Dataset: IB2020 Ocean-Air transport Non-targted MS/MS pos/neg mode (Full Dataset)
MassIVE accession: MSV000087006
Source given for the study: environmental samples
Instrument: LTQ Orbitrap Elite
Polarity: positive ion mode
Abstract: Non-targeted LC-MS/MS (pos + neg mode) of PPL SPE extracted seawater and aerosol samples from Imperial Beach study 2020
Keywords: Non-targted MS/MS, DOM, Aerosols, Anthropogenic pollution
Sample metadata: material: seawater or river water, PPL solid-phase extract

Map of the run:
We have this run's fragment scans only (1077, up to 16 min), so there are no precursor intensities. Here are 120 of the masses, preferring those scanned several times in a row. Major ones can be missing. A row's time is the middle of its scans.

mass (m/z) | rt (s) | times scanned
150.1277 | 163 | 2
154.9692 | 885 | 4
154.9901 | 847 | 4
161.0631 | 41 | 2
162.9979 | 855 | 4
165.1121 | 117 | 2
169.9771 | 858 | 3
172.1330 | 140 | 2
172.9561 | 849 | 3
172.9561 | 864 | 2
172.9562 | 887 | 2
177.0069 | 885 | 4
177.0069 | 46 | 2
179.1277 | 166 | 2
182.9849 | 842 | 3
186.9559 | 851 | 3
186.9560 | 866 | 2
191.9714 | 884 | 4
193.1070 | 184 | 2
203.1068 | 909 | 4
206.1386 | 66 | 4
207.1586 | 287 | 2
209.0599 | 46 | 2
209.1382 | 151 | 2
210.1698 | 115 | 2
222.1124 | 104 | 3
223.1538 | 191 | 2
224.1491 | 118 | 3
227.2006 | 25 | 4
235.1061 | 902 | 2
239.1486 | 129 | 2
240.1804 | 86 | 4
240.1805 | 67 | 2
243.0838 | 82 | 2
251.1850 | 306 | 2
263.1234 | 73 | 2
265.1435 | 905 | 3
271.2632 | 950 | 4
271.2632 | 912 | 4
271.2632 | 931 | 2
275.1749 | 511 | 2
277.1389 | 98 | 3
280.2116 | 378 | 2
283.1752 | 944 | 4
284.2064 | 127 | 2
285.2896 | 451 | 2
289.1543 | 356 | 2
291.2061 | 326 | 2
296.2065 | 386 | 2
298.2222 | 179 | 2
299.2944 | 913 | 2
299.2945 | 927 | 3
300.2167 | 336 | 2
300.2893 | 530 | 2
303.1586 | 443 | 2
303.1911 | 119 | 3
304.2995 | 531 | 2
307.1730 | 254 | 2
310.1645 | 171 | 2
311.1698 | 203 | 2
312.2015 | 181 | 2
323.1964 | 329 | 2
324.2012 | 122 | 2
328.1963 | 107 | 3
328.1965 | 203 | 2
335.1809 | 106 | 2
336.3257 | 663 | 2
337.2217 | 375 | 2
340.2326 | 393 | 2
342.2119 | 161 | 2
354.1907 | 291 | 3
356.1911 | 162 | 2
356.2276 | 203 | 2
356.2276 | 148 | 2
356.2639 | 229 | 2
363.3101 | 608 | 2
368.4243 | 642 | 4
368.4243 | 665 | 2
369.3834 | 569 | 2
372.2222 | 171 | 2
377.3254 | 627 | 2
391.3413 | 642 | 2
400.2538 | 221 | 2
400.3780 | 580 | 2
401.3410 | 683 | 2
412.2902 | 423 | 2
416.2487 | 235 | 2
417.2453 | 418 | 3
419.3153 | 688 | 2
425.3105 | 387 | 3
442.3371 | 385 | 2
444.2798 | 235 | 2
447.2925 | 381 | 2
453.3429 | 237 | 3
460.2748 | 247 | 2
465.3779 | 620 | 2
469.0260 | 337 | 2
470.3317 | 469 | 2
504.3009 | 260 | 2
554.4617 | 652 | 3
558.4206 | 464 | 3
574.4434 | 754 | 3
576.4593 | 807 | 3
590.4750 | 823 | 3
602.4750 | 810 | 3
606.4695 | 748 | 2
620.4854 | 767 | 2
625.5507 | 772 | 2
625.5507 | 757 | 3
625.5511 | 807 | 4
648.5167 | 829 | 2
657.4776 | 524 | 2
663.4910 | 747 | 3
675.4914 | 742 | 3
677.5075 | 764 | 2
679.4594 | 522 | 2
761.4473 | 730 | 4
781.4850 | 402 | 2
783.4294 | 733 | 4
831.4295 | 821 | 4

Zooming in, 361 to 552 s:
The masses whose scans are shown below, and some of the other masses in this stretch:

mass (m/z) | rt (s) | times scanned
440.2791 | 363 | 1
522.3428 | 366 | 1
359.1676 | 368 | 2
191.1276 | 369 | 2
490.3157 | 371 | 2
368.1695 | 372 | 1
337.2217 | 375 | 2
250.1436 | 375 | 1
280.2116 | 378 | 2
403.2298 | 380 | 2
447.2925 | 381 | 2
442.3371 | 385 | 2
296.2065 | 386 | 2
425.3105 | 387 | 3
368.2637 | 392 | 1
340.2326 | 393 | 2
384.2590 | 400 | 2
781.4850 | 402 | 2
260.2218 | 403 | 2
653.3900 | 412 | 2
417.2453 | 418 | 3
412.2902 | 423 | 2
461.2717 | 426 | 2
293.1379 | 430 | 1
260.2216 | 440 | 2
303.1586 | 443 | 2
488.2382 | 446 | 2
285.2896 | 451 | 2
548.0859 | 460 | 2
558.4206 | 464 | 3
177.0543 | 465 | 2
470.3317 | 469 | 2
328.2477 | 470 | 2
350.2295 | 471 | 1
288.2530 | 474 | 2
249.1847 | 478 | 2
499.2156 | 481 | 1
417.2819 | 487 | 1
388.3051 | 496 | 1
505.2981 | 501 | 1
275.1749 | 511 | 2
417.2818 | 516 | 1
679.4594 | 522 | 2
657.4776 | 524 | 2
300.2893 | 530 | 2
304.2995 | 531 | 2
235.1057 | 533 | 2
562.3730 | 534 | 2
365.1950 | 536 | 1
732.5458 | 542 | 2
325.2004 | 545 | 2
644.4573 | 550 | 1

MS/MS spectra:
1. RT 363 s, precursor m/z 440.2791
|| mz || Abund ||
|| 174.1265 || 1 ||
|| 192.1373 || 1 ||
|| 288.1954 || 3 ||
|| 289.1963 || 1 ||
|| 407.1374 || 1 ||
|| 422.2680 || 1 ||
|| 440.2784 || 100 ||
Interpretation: Ion formula C27H38NO4+; adduct and structure open.
Ranked candidates for C27H37NO4 [M+H]+: 0.07 CC12CCCC3(CO3)C1CC1C(C2)OC(=O)C1CN1CCC(O)(Cc2ccccc2)CC1 | 0.03 CC1CC2CN3C(CCC4(C)C5(C)CC(=O)OC34CC3(C)C4C=CC(=O)C4CCC35)(C1)O2 (in silico) | 0.90 none of these
Peak formulas, by exact mass: 174.1265 C12H16N+ | 192.1373 C12H18NO+ | 288.1954 C18H26NO2+ | 422.2680 C27H36NO3+ (loss of H2O) | 440.2784 precursor

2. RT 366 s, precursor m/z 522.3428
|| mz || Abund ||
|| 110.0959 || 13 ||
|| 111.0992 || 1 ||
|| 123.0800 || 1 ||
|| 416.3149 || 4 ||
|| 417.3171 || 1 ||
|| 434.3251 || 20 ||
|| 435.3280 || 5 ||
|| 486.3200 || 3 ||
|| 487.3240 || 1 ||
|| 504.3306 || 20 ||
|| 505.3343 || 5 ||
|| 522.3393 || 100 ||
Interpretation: Best ion formula, uncertain: C29H48NO7+.
Peak formulas, by exact mass: 110.0959 C7H12N+ | 416.3149 C26H42NO3+ | 434.3251 C26H44NO4+ (loss of C3H4O3) | 486.3200 C29H44NO5+ (loss of 2 H2O) | 504.3306 C29H46NO6+ (loss of H2O) | 522.3393 precursor

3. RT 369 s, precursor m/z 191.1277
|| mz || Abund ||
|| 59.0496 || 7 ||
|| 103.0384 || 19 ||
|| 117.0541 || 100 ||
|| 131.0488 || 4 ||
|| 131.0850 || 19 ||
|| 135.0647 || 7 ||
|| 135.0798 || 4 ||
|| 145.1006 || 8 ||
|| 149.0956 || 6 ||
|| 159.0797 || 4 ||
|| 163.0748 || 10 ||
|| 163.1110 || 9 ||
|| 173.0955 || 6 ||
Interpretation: Likely formula C9H18O4 ([M+H]+, ion C9H19O4+).
Peak formulas, by exact mass: 59.0496 C3H7O+ | 103.0384 C4H7O3+ (loss of C5H12O) | 117.0541 C5H9O3+ (loss of C4H10O) | 135.0647 C5H11O4+ (loss of C4H8)

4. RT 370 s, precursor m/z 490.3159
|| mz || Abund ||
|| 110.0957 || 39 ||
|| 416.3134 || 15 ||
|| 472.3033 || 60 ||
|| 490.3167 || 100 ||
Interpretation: Ion formula C28H44NO6+; adduct and structure open.
Ranked candidates for C28H43NO6 [M+H]+: 0.14 Borrelidin, CC1CC(C)CC(C)C(O)C(C#N)=CC=CCC(C2CCCC2C(=O)O)OC(=O)CC(O)C(C)C1 | 0.86 none of these
Peak formulas, by exact mass: 110.0957 C7H12N+ | 416.3134 C26H42NO3+ (loss of C2H2O3) | 472.3033 C28H42NO5+ (loss of H2O) | 490.3167 precursor

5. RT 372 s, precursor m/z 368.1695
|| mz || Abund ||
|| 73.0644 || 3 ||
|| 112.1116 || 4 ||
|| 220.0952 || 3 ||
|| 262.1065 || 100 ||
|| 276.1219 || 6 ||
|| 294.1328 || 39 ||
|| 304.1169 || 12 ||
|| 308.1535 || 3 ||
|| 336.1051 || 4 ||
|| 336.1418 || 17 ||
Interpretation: Ion formula C18H26NO7+; adduct and structure open.
Peak formulas, by exact mass: 112.1116 C7H14N+ | 262.1065 C14H16NO4+ | 276.1219 C15H18NO4+ (loss of C3H8O3) | 294.1328 C15H20NO5+ (loss of C3H6O2) | 304.1169 C16H18NO5+ | 336.1418 C17H22NO6+ (loss of CH4O)

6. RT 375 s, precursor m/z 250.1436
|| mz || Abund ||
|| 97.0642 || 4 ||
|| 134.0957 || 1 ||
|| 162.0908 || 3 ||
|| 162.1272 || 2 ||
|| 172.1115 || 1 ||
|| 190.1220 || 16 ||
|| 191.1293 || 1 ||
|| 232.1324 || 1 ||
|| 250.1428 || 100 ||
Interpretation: Ion formula C14H20NO3+; adduct and structure open.
Peak formulas, by exact mass: 97.0642 C6H9O+ | 134.0957 C9H12N+ | 162.0908 C10H12NO+ (loss of C4H8O2) | 162.1272 C11H16N+ (loss of C3H4O3) | 172.1115 C12H14N+ (loss of C2H6O3) | 190.1220 C12H16NO+ (loss of C2H4O2) | 232.1324 C14H18NO2+ (loss of H2O) | 250.1428 precursor

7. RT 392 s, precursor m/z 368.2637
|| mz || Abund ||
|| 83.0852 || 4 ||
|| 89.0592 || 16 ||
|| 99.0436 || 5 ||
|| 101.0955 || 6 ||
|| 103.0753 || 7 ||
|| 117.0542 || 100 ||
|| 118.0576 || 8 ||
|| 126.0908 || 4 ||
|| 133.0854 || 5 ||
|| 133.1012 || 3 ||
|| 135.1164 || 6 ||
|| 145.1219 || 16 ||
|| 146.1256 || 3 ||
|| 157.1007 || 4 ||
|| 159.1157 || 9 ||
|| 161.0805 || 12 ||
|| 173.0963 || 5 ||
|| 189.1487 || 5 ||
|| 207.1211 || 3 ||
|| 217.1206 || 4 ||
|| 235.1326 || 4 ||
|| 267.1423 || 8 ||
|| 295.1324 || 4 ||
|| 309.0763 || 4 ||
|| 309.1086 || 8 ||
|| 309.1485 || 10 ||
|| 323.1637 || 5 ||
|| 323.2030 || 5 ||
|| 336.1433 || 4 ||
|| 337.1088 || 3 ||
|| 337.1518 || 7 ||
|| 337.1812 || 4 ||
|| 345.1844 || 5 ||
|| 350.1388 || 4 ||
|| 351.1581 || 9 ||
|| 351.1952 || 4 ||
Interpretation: Likely formula C17H34O7 ([M+NH4]+, ion C17H38NO7+).
Ranked candidates for C17H34O7 [M+NH4]+: 0.32 CCCCOCCOCCOCCOCCOCCC(=O)OCC | 0.20 CCCCCCOCCOCCOCCOCCOCC(=O)OC | 0.48 none of these
Peak formulas, by exact mass: 83.0852 C6H11+ | 89.0592 C4H9O2+ | 99.0436 C5H7O2+ | 101.0955 C6H13O+ | 103.0753 C5H11O2+ | 117.0542 C5H9O3+ | 133.0854 C6H13O3+ | 135.1164 C10H15+ | 145.1219 C8H17O2+ | 159.1157 C12H15+ | 161.0805 C7H13O4+ | 173.0963 C12H13O+ | 189.1487 C10H21O3+ | 267.1423 C11H23O7+

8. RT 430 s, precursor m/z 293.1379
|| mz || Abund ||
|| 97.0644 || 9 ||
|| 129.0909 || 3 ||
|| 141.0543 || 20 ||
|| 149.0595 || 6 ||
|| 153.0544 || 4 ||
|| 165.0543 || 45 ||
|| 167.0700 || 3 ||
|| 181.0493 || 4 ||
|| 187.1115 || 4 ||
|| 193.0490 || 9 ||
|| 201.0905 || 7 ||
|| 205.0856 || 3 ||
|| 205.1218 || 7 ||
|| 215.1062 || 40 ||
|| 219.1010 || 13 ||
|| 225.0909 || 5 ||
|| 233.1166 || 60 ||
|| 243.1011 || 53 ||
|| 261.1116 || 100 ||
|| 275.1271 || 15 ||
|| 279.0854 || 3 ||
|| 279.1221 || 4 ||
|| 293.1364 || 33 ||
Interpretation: Ion formula C16H21O5+; adduct and structure open.
Peak formulas, by exact mass: 97.0644 C6H9O+ | 141.0543 C7H9O3+ | 149.0595 C9H9O2+ | 165.0543 C9H9O3+ | 181.0493 C9H9O4+ | 187.1115 C13H15O+ | 193.0490 C10H9O4+ | 201.0905 C13H13O2+ (loss of C3H8O3) | 205.1218 C13H17O2+ (loss of C3H4O3) | 215.1062 C14H15O2+ (loss of C2H6O3) | 219.1010 C13H15O3+ (loss of C3H6O2) | 225.0909 C15H13O2+ | 233.1166 C14H17O3+ (loss of C2H4O2) | 243.1011 C15H15O3+ | 261.1116 C15H17O4+ (loss of CH4O) | 275.1271 C16H19O4+ (loss of H2O) | 293.1364 precursor

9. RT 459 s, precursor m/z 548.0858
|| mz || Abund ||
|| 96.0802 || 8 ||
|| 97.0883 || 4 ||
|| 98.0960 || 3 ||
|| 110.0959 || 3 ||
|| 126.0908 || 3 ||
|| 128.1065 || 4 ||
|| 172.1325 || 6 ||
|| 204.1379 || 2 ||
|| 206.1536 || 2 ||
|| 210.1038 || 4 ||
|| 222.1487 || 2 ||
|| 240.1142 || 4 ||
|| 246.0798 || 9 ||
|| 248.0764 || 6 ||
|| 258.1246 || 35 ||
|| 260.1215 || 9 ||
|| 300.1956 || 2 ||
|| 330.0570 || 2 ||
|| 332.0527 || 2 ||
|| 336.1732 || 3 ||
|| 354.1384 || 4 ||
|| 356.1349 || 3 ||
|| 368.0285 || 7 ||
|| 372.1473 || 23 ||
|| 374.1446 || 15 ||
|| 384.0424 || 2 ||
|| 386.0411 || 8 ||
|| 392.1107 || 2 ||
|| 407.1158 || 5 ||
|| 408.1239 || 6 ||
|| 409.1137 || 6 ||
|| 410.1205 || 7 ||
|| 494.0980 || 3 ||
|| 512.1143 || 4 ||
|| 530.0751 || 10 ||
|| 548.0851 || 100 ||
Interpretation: Formula C18H20FN9O6S ([M+K]+), rings plus double bonds: 13. No structure assigned.
Peak formulas, by exact mass: 96.0802 C6H10N+ | 98.0960 C6H12N+ | 110.0959 C7H12N+ | 126.0908 C7H12NO+ | 128.1065 C7H14NO+ | 354.1384 C14H20N5O6+ | 356.1349 C14H19FN5O5+ | 384.0424 C14H12FKN7OS+ | 408.1239 C16H19FN7O3S+ | 410.1205 C15H17FN7O6+ | 494.0980 C17H17FN9O6S+ (loss of CH3K) | 530.0751 C18H18FKN9O5S+ (loss of H2O) | 548.0851 precursor

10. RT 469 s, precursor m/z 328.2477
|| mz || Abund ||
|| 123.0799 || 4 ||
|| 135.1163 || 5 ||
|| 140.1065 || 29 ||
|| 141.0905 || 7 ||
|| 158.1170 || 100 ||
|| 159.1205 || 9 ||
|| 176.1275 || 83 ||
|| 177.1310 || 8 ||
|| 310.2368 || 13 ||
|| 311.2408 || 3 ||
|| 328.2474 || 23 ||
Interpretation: [M+H]+ of C18H33NO4; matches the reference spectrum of CC(C)CC1NC(=O)CCCCCCCC(C)OC(=O)CC1O.
Peak formulas, by exact mass: 123.0799 C8H11O+ | 135.1163 C10H15+ | 140.1065 C8H14NO+ | 158.1170 C8H16NO2+ | 176.1275 C8H18NO3+ | 310.2368 C18H32NO3+ (loss of H2O) | 328.2474 precursor

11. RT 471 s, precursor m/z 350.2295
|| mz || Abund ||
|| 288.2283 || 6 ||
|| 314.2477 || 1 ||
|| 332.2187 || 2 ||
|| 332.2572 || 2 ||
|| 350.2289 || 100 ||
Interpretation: Comes out with scan 10, and the two masses fit one molecule, C18H33NO4, as [M+H]+ there and [M+Na]+ here. So this ion is probably C18H33NNaO4+.
Peak formulas, by exact mass: 288.2283 C17H31NNaO+ (loss of CH2O3) | 332.2187 C18H31NNaO3+ (loss of H2O) | 350.2289 precursor

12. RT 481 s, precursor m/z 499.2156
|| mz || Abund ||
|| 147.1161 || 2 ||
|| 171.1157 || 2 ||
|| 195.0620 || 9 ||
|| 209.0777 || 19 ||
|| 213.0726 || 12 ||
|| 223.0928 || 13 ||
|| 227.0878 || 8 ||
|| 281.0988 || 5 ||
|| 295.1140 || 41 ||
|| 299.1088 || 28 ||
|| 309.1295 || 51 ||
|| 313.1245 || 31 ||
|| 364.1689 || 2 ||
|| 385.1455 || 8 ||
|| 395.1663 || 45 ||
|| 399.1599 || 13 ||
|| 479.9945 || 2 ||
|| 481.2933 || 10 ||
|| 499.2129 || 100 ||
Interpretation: Likely formula C22H36O11 ([M+Na]+, ion C22H36NaO11+).
Peak formulas, by exact mass: 171.1157 C13H15+ | 195.0620 C8H12NaO4+ | 209.0777 C9H14NaO4+ | 213.0726 C8H14NaO5+ | 223.0928 C10H16NaO4+ | 227.0878 C9H16NaO5+ | 281.0988 C12H18NaO6+ | 295.1140 C13H20NaO6+ | 299.1088 C12H20NaO7+ | 309.1295 C14H22NaO6+ | 313.1245 C13H22NaO7+ | 385.1455 C16H26NaO9+ | 395.1663 C18H28NaO8+ | 399.1599 C17H28NaO9+ | 499.2129 precursor

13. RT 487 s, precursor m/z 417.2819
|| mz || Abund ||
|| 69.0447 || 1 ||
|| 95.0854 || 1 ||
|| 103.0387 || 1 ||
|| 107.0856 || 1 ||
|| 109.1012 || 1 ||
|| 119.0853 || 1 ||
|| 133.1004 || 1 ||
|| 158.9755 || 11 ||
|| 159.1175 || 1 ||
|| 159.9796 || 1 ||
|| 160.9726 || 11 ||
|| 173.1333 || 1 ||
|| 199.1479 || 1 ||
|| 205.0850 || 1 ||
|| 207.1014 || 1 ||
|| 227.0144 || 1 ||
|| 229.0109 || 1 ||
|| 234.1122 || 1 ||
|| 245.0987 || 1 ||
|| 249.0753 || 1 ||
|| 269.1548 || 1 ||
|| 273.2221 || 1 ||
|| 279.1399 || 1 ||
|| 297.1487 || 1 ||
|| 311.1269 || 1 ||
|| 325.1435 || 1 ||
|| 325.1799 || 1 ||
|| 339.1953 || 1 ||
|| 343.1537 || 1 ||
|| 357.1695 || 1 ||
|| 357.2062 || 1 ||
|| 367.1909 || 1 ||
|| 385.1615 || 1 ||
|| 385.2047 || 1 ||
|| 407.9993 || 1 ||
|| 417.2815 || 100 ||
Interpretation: Fragments with one fitting formula: 103.0387 C4H7O3+, 95.0854 C7H11+, 69.0447 C3H5N2+.

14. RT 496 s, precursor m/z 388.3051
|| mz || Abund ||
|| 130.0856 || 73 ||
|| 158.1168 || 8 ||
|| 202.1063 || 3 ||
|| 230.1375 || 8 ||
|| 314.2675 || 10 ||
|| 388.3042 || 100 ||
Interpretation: Best ion formula, uncertain: C21H42NO5+.
Peak formulas, by exact mass: 130.0856 C6H12NO2+ | 158.1168 C8H16NO2+ | 202.1063 C9H16NO4+ | 230.1375 C11H20NO4+ | 314.2675 C18H36NO3+ (loss of C3H6O2) | 388.3042 precursor

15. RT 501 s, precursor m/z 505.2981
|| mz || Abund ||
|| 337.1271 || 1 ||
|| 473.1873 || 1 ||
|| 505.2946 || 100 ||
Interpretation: Ion formula C23H46NaO10+; adduct and structure open. This ion alone may not settle the call.

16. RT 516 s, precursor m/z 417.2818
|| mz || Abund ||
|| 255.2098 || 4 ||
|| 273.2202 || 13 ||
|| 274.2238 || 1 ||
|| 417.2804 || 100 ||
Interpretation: Likely formula C20H42O7 ([M+Na]+, ion C20H42NaO7+). Likely class: Organooxygen compounds. This ion alone may not settle the call.
Peak formulas, by exact mass: 273.2202 C19H29O+ | 417.2804 precursor

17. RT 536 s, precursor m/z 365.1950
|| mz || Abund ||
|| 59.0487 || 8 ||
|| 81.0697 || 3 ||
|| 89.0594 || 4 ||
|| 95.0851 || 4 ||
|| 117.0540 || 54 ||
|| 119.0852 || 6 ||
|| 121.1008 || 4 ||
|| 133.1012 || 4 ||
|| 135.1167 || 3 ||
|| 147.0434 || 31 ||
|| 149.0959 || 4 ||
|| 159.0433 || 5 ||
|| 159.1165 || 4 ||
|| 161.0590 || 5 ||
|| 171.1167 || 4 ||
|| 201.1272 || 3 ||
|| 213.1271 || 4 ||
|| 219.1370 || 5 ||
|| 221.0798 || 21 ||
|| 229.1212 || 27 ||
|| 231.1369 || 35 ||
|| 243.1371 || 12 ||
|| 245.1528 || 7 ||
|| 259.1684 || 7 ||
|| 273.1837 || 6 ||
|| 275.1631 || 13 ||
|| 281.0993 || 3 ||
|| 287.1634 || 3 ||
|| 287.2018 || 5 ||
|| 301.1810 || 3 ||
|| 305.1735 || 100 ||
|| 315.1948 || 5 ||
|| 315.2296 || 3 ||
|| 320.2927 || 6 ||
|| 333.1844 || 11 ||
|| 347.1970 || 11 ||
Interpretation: Ion formula C20H29O6+; adduct and structure open.
Peak formulas, by exact mass: 59.0487 C3H7O+ | 95.0851 C7H11+ | 117.0540 C5H9O3+ | 119.0852 C9H11+ | 147.0434 C9H7O2+ | 159.0433 C10H7O2+ | 161.0590 C10H9O2+ | 219.1370 C14H19O2+ | 221.0798 C12H13O4+ | 229.1212 C15H17O2+ | 231.1369 C15H19O2+ | 243.1371 C16H19O2+ | 245.1528 C16H21O2+ | 259.1684 C17H23O2+ | 273.1837 C18H25O2+ (loss of C2H4O4) | 275.1631 C17H23O3+ (loss of C3H6O3) | 305.1735 C18H25O4+ (loss of C2H4O2)

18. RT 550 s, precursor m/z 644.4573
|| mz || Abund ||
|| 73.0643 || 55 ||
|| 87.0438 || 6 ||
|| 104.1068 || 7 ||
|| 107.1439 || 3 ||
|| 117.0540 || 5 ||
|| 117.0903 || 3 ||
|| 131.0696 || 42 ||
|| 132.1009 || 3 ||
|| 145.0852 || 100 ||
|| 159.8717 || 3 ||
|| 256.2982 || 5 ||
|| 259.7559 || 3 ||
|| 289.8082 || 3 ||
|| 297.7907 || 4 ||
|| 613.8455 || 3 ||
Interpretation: Likely formula C31H62O12 ([M+NH4]+, ion C31H66NO12+).
Ranked candidates for C31H62O12 [M+NH4]+: 0.48 CCCCCCCCOCCOCCOCCOCCOCCOCCOCCOCCOCCOCCC(=O)OCC | 0.52 none of these
Peak formulas, by exact mass: 73.0643 C4H9O+ | 87.0438 C4H7O2+ | 117.0540 C5H9O3+ | 131.0696 C6H11O3+ | 145.0852 C7H13O3+ | 256.2982 C17H38N+

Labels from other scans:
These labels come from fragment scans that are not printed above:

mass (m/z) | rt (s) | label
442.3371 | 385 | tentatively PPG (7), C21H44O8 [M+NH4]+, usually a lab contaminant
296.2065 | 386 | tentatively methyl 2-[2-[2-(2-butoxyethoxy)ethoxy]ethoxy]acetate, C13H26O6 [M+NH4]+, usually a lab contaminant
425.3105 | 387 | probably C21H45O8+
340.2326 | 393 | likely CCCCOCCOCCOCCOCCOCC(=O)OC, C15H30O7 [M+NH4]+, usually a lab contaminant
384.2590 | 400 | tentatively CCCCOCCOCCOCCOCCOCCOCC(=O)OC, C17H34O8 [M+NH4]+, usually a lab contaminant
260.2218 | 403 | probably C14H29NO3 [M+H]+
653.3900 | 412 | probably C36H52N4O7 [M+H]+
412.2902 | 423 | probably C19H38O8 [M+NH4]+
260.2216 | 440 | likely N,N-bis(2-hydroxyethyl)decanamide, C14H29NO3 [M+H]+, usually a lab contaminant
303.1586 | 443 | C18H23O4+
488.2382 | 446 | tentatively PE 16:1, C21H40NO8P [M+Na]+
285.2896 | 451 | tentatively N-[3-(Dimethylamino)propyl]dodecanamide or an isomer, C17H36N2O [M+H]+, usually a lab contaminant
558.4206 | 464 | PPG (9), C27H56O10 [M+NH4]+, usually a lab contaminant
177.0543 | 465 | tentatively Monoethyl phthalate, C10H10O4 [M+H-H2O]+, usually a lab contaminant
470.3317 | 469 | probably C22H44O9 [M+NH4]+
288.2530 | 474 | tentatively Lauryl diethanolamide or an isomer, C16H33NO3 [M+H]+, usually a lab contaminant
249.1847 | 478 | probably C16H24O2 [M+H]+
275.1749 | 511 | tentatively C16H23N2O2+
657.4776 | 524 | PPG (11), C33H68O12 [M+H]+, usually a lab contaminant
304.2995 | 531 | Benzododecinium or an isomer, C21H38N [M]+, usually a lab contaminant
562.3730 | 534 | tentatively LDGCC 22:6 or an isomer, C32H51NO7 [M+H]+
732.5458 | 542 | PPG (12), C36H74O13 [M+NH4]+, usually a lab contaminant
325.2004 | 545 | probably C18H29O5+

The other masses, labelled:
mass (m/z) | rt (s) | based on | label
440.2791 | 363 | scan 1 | C27H38NO4+
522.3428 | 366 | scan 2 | tentatively C29H48NO7+
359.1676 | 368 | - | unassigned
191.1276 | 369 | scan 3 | probably C9H18O4 [M+H]+
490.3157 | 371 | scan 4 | C28H44NO6+
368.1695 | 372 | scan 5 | C18H26NO7+
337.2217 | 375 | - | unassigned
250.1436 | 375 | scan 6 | C14H20NO3+
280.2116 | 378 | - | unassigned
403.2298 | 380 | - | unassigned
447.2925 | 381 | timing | probably [M+Na]+ of the molecule that gives 442.3371 (tentatively PPG (7)), usually a lab contaminant
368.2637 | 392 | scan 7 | probably C17H34O7 [M+NH4]+
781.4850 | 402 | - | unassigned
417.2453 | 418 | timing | probably [M+Na]+ of the molecule that gives 412.2902 (C19H38O8)
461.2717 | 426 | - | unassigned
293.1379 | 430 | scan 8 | C16H21O5+
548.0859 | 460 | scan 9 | probably C18H20FN9O6S [M+K]+
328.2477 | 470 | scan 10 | putatively CC(C)CC1NC(=O)CCCCCCCC(C)OC(=O)CC1O, C18H33NO4 [M+H]+
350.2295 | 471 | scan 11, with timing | probably [M+Na]+ of the molecule that gives 328.2477 (putatively CC(C)CC1NC(=O)CCCCCCCC(C)OC(=O)CC1O)
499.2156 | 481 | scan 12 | probably C22H36O11 [M+Na]+
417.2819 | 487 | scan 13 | unassigned
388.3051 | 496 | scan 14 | tentatively C21H42NO5+
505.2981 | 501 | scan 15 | probably C23H46NaO10+
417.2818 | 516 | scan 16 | probably C20H42O7 [M+Na]+
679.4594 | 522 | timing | probably [M+Na]+ of the molecule that gives 657.4776 (PPG (11)), usually a lab contaminant
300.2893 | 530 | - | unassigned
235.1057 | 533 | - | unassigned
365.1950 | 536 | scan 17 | C20H29O6+
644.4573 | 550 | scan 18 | probably C31H62O12 [M+NH4]+

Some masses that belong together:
- At 385 s, 2 masses probably come from one molecule, tentatively PPG (7) (C21H44O8), usually a lab contaminant: 442.3371 [M+NH4]+ and 447.2925 [M+Na]+.
- At 423 s, 2 masses probably come from one molecule, C19H38O8: 412.2902 [M+NH4]+ and 417.2453 [M+Na]+.
- At 470 s, 2 masses probably come from one molecule, putatively CC(C)CC1NC(=O)CCCCCCCC(C)OC(=O)CC1O (C18H33NO4): 328.2477 [M+H]+ and 350.2295 [M+Na]+.
- At 524 s, 2 masses probably come from one molecule, PPG (11) (C33H68O12), usually a lab contaminant: 657.4776 [M+H]+ and 679.4594 [M+Na]+.